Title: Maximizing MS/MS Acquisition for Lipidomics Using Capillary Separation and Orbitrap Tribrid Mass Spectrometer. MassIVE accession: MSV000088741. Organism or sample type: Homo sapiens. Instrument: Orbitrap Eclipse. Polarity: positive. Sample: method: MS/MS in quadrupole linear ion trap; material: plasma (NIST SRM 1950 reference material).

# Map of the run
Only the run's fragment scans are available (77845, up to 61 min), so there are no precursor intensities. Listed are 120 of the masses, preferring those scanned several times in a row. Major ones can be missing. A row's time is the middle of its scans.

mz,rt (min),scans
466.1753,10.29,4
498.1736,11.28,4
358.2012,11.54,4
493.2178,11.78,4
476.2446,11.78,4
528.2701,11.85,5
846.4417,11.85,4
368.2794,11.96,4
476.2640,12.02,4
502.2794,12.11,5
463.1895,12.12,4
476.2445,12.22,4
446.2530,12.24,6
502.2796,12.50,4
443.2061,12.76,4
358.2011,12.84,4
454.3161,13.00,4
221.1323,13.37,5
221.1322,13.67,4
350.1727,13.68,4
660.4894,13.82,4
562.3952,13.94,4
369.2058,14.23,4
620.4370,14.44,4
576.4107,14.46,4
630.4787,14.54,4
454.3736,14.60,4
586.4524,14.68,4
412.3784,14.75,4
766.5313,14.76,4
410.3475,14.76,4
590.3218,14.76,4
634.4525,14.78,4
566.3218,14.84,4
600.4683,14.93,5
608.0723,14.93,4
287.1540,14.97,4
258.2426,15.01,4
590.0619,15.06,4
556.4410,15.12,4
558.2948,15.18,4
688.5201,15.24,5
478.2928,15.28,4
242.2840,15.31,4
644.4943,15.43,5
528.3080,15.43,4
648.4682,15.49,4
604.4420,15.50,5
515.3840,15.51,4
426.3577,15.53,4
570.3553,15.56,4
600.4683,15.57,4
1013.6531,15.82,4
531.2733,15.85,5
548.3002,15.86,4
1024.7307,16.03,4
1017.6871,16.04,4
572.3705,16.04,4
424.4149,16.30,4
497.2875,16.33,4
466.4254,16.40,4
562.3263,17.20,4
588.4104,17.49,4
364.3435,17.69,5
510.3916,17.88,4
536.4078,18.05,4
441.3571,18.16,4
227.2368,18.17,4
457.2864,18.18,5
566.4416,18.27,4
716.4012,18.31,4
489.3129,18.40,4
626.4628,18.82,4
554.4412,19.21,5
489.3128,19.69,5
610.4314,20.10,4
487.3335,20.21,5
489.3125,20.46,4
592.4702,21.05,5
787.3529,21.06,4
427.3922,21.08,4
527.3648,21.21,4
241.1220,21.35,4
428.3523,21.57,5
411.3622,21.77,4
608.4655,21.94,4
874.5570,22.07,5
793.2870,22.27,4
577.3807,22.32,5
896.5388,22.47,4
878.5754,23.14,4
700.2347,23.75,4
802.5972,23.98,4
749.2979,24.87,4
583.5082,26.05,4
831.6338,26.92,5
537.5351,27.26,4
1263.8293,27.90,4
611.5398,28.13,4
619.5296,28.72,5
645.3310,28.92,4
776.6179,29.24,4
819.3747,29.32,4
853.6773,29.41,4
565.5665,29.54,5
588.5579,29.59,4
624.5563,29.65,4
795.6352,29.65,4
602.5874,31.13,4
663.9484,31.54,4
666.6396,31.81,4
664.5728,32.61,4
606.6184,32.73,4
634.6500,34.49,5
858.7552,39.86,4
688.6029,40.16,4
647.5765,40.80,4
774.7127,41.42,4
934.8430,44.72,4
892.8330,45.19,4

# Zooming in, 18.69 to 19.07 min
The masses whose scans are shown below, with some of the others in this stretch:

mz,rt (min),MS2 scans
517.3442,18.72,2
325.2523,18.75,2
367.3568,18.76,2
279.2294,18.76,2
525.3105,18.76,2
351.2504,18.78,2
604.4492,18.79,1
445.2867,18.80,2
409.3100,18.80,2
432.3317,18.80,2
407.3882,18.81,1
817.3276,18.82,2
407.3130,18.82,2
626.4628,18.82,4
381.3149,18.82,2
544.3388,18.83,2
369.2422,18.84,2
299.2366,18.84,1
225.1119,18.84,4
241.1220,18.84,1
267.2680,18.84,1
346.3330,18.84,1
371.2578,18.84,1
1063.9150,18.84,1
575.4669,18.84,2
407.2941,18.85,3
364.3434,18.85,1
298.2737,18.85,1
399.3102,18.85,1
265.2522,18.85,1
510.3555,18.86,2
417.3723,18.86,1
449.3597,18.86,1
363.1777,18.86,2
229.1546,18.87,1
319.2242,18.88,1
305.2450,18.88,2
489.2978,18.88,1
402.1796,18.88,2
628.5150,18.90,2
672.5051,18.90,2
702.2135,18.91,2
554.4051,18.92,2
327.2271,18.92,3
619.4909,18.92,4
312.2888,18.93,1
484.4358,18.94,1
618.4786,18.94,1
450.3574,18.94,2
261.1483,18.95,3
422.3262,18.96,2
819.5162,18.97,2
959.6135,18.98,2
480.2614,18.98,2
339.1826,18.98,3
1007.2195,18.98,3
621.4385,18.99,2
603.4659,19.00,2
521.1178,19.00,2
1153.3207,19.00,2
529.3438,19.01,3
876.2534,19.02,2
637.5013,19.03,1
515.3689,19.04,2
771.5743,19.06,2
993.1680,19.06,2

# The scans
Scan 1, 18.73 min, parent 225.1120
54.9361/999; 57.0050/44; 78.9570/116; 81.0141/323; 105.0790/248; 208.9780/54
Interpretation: Best ion formula, uncertain: C12H17O4+. This scan alone may not settle the call.

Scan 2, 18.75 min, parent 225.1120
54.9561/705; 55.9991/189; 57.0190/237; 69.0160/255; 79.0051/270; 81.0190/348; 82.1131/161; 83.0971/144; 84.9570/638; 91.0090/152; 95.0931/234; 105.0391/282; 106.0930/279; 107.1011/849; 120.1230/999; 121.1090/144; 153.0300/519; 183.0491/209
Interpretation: Best ion formula, uncertain: C12H17O4+. This scan alone may not settle the call. Much of the strong signal is not assigned to this ion.

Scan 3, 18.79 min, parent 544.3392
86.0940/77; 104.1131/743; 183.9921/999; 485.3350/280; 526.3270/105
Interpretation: A weak lead: LPC 20:4, C28H50NO7P, [M+H]+. This scan alone may not settle the call.
Fragment ions: 526.3270 C28H49NO6P+ (H2O lost); 183.9921 C7H5O4P+•

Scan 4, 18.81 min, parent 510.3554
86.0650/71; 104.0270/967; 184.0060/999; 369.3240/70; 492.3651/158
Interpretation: Best ion formula, uncertain: C25H53NO7P+.

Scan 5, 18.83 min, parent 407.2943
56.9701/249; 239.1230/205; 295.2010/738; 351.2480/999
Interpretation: Best ion formula, uncertain: C28H39O2+. This scan alone may not settle the call. Much of the strong signal is not assigned to this ion.

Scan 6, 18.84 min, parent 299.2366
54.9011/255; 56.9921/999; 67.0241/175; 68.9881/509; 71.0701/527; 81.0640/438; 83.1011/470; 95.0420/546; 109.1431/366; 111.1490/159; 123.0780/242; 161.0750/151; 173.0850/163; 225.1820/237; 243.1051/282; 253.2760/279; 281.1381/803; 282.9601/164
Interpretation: Not annotated.

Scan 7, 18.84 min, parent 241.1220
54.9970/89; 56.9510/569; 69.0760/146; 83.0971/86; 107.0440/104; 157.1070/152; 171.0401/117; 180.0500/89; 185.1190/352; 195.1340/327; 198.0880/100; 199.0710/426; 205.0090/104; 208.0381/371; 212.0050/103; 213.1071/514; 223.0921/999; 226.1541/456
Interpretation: Not annotated.

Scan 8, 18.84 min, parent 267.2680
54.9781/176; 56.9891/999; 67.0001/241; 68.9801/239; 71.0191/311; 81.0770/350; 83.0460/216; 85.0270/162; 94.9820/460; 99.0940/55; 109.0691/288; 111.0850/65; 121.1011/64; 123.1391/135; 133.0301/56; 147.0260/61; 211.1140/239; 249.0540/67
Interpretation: Ion formula C18H35O+; adduct and structure open. This scan alone may not settle the call. Much of the strong signal is not assigned to this ion.

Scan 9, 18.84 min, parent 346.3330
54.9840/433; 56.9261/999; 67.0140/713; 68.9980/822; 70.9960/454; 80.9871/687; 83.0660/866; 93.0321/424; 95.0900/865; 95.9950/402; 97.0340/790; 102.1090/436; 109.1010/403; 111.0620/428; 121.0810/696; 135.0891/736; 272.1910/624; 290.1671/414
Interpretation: No annotation.

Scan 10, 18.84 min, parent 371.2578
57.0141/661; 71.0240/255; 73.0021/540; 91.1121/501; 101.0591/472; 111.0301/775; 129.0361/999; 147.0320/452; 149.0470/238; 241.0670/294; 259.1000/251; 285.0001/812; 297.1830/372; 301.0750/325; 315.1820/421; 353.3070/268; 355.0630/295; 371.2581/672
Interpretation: Unassigned.

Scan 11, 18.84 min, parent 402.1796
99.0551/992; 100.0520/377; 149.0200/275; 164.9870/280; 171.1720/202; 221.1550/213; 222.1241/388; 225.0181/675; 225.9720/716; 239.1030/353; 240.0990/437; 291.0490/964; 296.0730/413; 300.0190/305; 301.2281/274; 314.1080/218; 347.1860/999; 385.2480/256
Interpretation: Not annotated.

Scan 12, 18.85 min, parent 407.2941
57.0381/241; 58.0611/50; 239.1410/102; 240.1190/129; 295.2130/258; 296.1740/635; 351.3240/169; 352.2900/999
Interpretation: Best ion formula, uncertain: C28H39O2+. This scan alone may not settle the call. Much of the strong signal is not assigned to this ion.

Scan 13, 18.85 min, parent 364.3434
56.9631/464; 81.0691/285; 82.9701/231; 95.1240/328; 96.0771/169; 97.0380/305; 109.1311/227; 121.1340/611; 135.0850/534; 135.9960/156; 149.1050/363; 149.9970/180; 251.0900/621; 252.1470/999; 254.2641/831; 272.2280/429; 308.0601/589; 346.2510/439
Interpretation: Not annotated.

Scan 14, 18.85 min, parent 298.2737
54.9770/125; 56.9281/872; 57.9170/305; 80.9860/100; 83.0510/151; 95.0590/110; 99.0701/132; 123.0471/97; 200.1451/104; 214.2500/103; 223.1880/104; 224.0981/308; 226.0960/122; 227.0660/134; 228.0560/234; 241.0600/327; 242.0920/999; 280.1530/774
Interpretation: Best ion formula, uncertain: C18H36NO2+. Much of the strong signal is not assigned to this ion.

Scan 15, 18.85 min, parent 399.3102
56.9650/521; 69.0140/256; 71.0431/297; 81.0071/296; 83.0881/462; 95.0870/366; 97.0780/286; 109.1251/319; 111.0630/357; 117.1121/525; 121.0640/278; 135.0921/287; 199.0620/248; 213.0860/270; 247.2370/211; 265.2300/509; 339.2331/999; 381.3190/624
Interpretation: Not annotated.

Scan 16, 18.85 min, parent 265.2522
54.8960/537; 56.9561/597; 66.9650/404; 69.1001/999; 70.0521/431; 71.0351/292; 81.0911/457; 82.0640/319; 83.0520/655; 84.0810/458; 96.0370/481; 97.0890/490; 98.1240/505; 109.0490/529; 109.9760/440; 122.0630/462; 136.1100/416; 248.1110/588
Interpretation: Unknown.

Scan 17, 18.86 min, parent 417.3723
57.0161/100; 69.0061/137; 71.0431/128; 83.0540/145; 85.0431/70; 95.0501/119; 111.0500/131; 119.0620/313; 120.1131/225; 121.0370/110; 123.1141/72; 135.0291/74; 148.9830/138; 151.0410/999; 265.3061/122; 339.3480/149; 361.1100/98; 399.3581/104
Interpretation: No annotation.

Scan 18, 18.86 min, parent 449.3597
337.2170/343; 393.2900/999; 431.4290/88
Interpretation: Best ion formula, uncertain: C26H50NaO4+. This ion alone may not settle the call.

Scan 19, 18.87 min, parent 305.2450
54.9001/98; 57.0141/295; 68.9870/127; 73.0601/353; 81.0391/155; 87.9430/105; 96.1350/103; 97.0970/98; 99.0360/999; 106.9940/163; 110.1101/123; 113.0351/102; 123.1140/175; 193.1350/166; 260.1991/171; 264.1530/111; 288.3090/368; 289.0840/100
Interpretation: Best ion formula, uncertain: C18H34NaO2+. This ion alone may not settle the call. Much of the strong signal is not assigned to this ion.

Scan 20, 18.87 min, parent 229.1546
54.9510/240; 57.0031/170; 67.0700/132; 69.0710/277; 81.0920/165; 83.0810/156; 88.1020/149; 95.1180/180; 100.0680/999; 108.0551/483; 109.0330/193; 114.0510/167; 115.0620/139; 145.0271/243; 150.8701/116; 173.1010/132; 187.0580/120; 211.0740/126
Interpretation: Best ion formula, uncertain: C11H21N2O3+. This scan alone may not settle the call.

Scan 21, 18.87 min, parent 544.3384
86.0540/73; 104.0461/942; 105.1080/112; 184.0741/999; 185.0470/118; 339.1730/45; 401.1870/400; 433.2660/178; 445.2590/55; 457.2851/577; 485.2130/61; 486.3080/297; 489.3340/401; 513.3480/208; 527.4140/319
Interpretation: Best ion formula, uncertain: C28H51NO7P+. This scan alone may not settle the call.

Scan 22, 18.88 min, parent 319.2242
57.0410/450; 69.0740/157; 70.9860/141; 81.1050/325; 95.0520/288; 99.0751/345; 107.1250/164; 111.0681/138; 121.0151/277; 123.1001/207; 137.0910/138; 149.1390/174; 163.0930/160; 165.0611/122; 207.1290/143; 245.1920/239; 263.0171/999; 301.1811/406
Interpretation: Unknown.

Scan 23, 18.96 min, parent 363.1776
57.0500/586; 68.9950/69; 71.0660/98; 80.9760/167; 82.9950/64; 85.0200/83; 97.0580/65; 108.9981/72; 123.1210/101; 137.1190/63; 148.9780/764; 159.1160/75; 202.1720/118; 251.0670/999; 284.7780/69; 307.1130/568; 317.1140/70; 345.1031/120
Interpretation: Best ion formula, uncertain: C18H28NaO6+.

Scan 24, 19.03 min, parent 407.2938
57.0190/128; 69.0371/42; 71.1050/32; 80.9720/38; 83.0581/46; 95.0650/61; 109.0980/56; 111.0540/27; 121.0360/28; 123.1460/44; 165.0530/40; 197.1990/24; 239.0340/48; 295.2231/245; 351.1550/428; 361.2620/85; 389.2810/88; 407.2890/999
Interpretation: Precursor loses H2O to 389.2810.

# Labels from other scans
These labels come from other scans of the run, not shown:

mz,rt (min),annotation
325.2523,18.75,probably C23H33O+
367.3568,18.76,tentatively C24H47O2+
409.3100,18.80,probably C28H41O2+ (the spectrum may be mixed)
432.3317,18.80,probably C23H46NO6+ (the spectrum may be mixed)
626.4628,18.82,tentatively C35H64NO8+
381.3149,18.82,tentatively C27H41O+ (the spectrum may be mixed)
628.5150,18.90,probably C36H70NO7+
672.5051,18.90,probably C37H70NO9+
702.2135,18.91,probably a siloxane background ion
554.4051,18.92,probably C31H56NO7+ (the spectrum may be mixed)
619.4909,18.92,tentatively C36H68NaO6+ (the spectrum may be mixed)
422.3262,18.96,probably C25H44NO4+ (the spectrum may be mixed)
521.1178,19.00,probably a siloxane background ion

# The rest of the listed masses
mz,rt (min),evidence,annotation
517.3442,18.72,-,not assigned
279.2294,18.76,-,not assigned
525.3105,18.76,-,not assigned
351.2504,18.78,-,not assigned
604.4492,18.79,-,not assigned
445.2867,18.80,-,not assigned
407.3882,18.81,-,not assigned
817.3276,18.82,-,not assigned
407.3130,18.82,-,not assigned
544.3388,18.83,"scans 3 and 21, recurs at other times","tentatively LPC 20:4, C28H50NO7P [M+H]+ (perhaps background, or a peak's tail)"
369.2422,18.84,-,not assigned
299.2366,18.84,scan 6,not assigned
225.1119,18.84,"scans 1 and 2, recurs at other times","tentatively C12H17O4+ (perhaps background, or a peak's tail)"
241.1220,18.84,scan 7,not assigned
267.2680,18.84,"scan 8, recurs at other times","probably C18H35O+ (the spectrum may be mixed) (perhaps background, or a peak's tail)"
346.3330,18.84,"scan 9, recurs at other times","not assigned (perhaps background, or a peak's tail)"
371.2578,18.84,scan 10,not assigned
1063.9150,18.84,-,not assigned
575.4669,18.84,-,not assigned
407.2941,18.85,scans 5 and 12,tentatively C28H39O2+ (the spectrum may be mixed)
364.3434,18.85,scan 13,not assigned
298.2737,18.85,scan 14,tentatively C18H36NO2+ (the spectrum may be mixed)
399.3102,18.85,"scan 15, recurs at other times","not assigned (perhaps background, or a peak's tail)"
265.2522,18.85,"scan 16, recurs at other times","not assigned (perhaps background, or a peak's tail)"
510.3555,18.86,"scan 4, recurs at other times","tentatively C25H53NO7P+ (perhaps background, or a peak's tail)"
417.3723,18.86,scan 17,not assigned
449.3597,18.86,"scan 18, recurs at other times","tentatively C26H50NaO4+ (perhaps background, or a peak's tail)"
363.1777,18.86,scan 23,tentatively C18H28NaO6+
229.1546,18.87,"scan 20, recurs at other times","tentatively C11H21N2O3+ (perhaps background, or a peak's tail)"
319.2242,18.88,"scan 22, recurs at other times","not assigned (perhaps background, or a peak's tail)"
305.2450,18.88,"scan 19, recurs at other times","tentatively C18H34NaO2+ (the spectrum may be mixed) (perhaps background, or a peak's tail)"
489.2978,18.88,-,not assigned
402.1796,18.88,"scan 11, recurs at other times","not assigned (perhaps background, or a peak's tail)"
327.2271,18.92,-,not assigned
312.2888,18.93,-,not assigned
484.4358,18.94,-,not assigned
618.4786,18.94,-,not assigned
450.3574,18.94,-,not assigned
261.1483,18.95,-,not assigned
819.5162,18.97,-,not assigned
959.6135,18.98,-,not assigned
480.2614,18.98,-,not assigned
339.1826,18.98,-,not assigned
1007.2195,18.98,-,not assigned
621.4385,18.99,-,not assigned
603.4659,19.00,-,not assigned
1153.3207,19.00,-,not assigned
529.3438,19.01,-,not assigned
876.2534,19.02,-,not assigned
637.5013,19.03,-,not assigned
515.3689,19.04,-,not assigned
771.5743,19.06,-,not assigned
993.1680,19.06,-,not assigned